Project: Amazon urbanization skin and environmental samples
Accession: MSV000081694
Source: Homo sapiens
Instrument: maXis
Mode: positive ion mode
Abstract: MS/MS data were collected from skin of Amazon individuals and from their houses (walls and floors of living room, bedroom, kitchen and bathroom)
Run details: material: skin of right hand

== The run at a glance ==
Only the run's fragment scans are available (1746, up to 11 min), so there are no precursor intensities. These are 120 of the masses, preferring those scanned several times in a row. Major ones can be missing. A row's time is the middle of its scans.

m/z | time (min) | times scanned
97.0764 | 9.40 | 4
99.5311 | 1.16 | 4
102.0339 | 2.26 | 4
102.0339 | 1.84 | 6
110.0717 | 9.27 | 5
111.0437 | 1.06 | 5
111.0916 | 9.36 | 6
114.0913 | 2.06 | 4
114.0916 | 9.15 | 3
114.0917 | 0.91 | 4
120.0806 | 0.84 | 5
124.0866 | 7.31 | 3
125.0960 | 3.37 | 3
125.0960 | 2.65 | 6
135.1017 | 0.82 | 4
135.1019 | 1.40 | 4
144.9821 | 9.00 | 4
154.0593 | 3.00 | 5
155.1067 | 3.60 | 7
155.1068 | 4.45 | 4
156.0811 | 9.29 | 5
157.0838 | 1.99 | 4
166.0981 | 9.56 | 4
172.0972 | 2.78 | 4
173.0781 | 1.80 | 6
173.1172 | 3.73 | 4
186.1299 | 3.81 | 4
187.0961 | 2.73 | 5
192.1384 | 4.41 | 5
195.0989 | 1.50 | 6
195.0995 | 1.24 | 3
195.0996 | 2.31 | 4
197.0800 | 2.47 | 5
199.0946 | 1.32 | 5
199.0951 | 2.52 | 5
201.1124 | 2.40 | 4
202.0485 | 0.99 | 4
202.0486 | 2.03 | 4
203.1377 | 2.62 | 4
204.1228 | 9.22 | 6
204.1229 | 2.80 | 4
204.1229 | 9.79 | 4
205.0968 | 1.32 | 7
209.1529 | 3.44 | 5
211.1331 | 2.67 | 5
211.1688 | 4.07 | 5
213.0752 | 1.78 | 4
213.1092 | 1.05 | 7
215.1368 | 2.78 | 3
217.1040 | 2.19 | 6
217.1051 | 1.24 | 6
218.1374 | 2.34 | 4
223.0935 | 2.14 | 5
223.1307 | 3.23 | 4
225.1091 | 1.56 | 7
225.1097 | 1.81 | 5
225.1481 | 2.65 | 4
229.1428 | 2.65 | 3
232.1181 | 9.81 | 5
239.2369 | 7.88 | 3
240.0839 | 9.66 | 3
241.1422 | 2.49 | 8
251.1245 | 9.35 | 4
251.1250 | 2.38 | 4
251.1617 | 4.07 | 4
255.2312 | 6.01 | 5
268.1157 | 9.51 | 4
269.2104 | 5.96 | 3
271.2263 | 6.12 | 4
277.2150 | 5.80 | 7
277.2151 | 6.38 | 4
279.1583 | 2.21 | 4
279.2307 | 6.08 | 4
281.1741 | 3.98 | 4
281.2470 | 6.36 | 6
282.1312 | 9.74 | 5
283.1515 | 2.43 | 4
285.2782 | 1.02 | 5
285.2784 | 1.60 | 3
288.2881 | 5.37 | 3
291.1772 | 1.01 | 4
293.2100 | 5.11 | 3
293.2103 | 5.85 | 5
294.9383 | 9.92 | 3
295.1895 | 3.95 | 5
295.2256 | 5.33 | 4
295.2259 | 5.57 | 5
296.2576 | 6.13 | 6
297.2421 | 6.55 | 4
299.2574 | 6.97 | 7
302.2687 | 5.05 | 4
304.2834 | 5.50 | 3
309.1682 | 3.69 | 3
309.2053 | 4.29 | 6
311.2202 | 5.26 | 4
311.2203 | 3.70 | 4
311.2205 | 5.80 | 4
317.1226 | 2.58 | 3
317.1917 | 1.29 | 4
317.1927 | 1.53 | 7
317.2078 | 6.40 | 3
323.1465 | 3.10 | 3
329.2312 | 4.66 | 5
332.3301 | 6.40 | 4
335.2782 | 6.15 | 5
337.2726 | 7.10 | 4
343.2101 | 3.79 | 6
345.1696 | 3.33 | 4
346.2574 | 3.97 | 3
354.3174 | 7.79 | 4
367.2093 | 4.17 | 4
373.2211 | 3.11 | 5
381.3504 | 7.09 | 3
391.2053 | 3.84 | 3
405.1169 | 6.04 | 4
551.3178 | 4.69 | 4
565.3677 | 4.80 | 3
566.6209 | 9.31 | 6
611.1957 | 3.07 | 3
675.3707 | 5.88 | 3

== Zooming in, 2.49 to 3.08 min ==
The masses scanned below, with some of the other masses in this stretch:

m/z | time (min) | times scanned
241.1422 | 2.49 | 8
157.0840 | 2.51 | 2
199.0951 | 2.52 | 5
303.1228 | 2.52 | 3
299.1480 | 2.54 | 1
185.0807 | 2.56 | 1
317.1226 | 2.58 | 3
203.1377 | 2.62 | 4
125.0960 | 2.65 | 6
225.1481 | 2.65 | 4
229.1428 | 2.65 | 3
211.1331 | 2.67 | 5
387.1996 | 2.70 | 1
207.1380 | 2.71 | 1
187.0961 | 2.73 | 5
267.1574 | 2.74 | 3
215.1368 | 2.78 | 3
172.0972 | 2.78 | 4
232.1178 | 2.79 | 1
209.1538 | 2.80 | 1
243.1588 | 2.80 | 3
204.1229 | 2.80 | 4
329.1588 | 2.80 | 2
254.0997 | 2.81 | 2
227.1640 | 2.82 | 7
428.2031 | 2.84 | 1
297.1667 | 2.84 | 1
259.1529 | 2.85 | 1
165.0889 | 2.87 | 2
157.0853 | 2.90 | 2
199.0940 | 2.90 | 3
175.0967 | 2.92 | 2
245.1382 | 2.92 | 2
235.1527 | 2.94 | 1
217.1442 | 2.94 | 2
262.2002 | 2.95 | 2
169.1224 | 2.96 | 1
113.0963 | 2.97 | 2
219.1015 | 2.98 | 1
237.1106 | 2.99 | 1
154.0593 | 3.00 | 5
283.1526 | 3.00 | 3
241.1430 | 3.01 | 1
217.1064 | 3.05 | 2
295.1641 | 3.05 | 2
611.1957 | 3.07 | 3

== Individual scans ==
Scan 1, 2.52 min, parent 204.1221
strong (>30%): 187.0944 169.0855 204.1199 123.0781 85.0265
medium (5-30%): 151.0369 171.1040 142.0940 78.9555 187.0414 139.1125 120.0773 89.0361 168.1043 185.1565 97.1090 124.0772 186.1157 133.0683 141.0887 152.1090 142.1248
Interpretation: Precursor loses NH3 to 187.0944, H2O + NH3 to 169.0855. Fragments with one fitting formula: 139.1125 C9H15O+.

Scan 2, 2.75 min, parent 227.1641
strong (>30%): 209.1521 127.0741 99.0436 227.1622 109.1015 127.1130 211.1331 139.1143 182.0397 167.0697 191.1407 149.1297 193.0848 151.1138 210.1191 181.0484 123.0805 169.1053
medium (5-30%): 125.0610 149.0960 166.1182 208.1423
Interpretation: Ion formula C13H23O3+; adduct and structure open. Much of the strong signal is not assigned to this ion.

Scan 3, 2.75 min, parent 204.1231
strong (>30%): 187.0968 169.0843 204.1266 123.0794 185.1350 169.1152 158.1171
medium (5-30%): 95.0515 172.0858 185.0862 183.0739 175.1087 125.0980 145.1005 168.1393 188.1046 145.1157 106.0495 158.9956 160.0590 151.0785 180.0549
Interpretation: Ion formula C9H18NO4+; adduct and structure open. Much of the strong signal is not assigned to this ion.

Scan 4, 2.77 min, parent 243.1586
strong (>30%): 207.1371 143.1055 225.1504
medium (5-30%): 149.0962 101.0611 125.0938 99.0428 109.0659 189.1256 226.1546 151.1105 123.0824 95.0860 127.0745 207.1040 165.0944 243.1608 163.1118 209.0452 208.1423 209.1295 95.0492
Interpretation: Tentative composition C13H23O4+. This scan alone may not settle the call. Estimated probability 0.80.
Fragment ions:
  95.0492: C6H7O+
  95.0860: C7H11+
  109.0659: C7H9O+
  127.0745: C7H11O2+
  143.1055: C8H15O2+
  149.0962: C10H13O+
  163.1118: C11H15O+
  207.1371: C13H19O2+ (2 H2O lost)
  243.1608: C13H23O4+ precursor

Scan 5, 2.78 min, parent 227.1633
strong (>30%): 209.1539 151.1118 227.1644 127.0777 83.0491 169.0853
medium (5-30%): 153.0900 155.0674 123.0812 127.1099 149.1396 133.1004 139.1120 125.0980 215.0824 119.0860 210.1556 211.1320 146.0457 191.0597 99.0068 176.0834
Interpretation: Tentative composition C13H23O3+.

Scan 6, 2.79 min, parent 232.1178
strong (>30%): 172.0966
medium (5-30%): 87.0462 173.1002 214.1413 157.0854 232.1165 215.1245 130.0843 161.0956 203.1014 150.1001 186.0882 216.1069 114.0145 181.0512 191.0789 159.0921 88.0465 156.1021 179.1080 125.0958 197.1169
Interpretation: Ion C10H18NO5+, likely [M+H]+ of C10H17NO5; structure open. Estimated probability 0.78.
Fragment ions:
  125.0958: C8H13O+
  156.1021: C8H14NO2+ (C2H4O3 lost)
  157.0854: C8H13O3+ (C2H5NO2 lost)
  172.0966: C8H14NO3+ (C2H4O2 lost)
  232.1165: C10H18NO5+ precursor
Possible structures for C10H17NO5 [M+H]+ (probability):
  2-[acetyl(2-acetyloxyethyl)amino]ethyl acetate, CC(=O)OCCN(CCOC(C)=O)C(C)=O: 29%
  CC(=O)OC1CNC(CO)CC1OC(C)=O (in silico): 3%
  none of these: 68%

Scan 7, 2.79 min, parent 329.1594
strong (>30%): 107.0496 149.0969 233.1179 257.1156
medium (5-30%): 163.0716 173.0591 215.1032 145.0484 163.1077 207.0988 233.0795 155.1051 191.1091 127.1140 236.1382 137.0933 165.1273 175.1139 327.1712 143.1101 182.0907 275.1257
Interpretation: Tentative composition C16H25O7+.

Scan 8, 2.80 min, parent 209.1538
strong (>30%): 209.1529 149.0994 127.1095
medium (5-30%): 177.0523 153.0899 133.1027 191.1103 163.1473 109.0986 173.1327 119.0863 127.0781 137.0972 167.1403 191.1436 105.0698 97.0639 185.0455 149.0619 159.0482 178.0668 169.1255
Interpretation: Ion formula C13H21O2+; adduct and structure open.

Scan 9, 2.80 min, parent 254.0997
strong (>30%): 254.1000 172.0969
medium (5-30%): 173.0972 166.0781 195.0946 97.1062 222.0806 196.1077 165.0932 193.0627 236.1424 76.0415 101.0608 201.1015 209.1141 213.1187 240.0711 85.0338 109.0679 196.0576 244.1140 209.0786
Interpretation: Tentative composition C10H17NNaO5+. Another ion of the same compound would help confirm this.

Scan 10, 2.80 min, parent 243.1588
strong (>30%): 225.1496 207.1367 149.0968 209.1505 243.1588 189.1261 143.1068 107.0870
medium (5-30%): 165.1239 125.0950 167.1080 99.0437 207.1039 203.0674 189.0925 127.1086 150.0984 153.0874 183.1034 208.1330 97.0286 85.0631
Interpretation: Tentative composition C13H23O4+.

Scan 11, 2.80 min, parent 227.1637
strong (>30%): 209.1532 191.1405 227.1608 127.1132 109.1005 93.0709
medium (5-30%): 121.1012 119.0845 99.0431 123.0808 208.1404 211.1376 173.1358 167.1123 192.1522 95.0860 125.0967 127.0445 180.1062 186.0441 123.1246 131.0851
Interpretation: Precursor loses H2O to 209.1532. Fragments with one fitting formula: 125.0967 C8H13O+, 121.1012 C9H13+, 109.1005 C8H13+, 95.0860 C7H11+, 93.0709 C7H9+.

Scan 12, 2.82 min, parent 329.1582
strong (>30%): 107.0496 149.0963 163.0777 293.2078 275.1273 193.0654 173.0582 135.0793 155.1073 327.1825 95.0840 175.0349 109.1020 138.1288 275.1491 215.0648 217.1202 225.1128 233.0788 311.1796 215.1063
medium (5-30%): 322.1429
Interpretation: Precursor loses 3 H2O to 275.1273, C6H12O6 to 149.0963. Fragments with one fitting formula: 155.1073 C9H15O2+, 138.1288 C9H16N+, 109.1020 C8H13+, 107.0496 C7H7O+.

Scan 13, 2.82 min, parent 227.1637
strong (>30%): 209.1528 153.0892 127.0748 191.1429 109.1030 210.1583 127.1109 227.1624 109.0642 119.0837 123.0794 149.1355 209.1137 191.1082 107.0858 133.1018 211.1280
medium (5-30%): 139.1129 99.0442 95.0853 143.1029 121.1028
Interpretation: Ion formula C13H23O3+; adduct and structure open. Much of the strong signal is not assigned to this ion.

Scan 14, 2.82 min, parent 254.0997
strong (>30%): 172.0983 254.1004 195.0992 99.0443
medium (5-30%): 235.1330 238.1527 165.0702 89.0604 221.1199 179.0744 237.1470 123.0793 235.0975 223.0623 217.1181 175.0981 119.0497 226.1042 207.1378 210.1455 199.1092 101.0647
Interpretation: Tentative composition C10H17NNaO5+. Another ion of the same compound would help confirm this.

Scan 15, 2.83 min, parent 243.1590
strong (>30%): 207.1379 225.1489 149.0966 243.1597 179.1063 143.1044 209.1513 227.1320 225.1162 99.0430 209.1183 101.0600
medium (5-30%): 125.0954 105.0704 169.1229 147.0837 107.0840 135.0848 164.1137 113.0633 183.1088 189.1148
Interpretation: Tentative composition C13H23O4+.

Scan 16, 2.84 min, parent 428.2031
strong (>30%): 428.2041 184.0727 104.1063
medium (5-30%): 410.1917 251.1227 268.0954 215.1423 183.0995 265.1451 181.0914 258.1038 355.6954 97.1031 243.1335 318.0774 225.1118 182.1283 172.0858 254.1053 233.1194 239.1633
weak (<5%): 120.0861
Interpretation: Precursor loses H2O to 410.1917. Fragments with one fitting formula: 104.1063 C5H14NO+. Commonly read as 104.1063 (choline), though other structures fit.

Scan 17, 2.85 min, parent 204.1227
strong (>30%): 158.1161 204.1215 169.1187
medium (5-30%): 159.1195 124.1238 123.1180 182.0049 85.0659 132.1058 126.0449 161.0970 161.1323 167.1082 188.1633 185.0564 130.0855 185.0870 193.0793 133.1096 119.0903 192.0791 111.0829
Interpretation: Ion formula C9H18NO4+; adduct and structure open. Much of the strong signal is not assigned to this ion.

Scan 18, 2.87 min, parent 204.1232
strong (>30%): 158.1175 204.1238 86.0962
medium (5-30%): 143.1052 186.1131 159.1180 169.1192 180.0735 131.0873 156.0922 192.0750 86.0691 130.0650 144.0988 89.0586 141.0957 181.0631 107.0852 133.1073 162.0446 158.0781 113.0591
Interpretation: Ion formula C9H18NO4+; adduct and structure open. Much of the strong signal is not assigned to this ion.

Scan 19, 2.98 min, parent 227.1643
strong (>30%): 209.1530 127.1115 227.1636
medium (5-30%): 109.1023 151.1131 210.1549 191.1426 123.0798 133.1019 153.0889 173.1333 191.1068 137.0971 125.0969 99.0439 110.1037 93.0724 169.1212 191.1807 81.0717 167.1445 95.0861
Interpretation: Ion C13H23O3+, likely [M+H]+ of C13H22O3; structure open. Estimated probability 0.85.
Fragment ions:
  95.0861: C7H11+
  99.0439: C5H7O2+
  123.0798: C8H11O+
  125.0969: C8H13O+
  127.1115: C8H15O+
  133.1019: C10H13+
  137.0971: C9H13O+ (C4H10O2 lost)
  169.1212: C10H17O2+ (C3H6O lost)
  173.1333: C13H17+ (3 H2O lost)
  191.1426: C13H19O+ (2 H2O lost)
  209.1530: C13H21O2+ (H2O lost)
  227.1636: C13H23O3+ precursor
Possible structures for C13H22O3 [M+H]+ (probability):
  6,6-dimethyl-2,5,10-undecanetrione, CC(=O)CCCC(C)(C)C(=O)CCC(C)=O: 19%
  none of these: 81%

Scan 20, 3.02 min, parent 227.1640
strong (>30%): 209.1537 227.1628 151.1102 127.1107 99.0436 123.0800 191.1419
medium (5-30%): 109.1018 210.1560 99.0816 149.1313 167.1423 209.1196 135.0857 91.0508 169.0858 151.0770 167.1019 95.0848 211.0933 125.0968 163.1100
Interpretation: Ion C13H23O3+, likely [M+H]+ of C13H22O3; structure open. Estimated probability 0.92.
Fragment ions:
  95.0848: C7H11+
  99.0436: C5H7O2+
  109.1018: C8H13+
  123.0800: C8H11O+
  125.0968: C8H13O+
  127.1107: C8H15O+
  167.1423: C11H19O+ (C2H4O2 lost)
  169.0858: C9H13O3+ (C4H10 lost)
  191.1419: C13H19O+ (2 H2O lost)
  209.1537: C13H21O2+ (H2O lost)
  227.1628: C13H23O3+ precursor

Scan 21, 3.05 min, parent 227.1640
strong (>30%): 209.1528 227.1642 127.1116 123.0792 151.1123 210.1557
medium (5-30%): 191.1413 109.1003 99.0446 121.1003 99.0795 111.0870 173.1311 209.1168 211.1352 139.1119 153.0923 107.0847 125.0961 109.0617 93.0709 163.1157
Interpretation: Ion C13H23O3+, likely [M+H]+ of C13H22O3; structure open. Estimated probability 0.92.
Fragment ions:
  93.0709: C7H9+
  99.0446: C5H7O2+
  99.0795: C6H11O+
  107.0847: C8H11+
  109.1003: C8H13+
  121.1003: C9H13+
  125.0961: C8H13O+
  127.1116: C8H15O+
  139.1119: C9H15O+ (C4H8O2 lost)
  151.1123: C10H15O+ (C3H8O2 lost)
  209.1528: C13H21O2+ (H2O lost)
  227.1642: C13H23O3+ precursor

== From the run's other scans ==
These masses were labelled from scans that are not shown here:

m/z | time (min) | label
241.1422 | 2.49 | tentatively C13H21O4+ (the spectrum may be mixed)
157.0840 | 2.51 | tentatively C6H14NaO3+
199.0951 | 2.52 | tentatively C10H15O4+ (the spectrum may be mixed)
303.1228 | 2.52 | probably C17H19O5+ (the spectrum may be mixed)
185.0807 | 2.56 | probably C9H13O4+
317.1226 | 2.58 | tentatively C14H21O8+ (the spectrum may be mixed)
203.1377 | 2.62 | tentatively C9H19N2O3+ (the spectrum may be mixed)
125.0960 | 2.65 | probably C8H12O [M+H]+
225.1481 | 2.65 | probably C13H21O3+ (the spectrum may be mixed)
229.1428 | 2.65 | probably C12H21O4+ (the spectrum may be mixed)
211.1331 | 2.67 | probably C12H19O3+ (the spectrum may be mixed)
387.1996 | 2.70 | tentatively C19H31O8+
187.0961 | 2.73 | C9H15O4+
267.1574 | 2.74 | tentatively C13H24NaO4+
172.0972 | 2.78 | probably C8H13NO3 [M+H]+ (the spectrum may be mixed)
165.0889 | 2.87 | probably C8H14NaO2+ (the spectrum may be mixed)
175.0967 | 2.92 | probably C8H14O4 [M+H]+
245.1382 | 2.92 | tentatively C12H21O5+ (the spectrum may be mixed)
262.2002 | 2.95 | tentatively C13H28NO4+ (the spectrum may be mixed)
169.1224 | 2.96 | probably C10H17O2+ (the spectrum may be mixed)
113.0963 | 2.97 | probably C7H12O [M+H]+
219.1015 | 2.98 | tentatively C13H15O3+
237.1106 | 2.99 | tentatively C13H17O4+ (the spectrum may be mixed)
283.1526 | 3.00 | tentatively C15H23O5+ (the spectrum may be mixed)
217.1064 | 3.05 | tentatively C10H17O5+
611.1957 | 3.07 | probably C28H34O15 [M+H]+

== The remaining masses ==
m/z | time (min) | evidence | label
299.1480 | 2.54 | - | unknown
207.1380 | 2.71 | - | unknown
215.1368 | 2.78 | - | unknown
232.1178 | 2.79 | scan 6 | probably C10H17NO5 [M+H]+
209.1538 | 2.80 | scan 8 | probably C13H21O2+
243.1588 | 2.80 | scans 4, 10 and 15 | tentatively C13H23O4+
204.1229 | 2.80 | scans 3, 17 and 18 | probably C9H18NO4+ (the spectrum may be mixed)
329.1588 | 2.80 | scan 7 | tentatively C16H25O7+
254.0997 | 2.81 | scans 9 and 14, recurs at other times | tentatively C10H17NNaO5+ (perhaps background, or a peak's tail)
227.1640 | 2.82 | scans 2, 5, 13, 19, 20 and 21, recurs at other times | probably C13H22O3 [M+H]+ (perhaps background, or a peak's tail)
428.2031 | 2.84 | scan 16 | unknown
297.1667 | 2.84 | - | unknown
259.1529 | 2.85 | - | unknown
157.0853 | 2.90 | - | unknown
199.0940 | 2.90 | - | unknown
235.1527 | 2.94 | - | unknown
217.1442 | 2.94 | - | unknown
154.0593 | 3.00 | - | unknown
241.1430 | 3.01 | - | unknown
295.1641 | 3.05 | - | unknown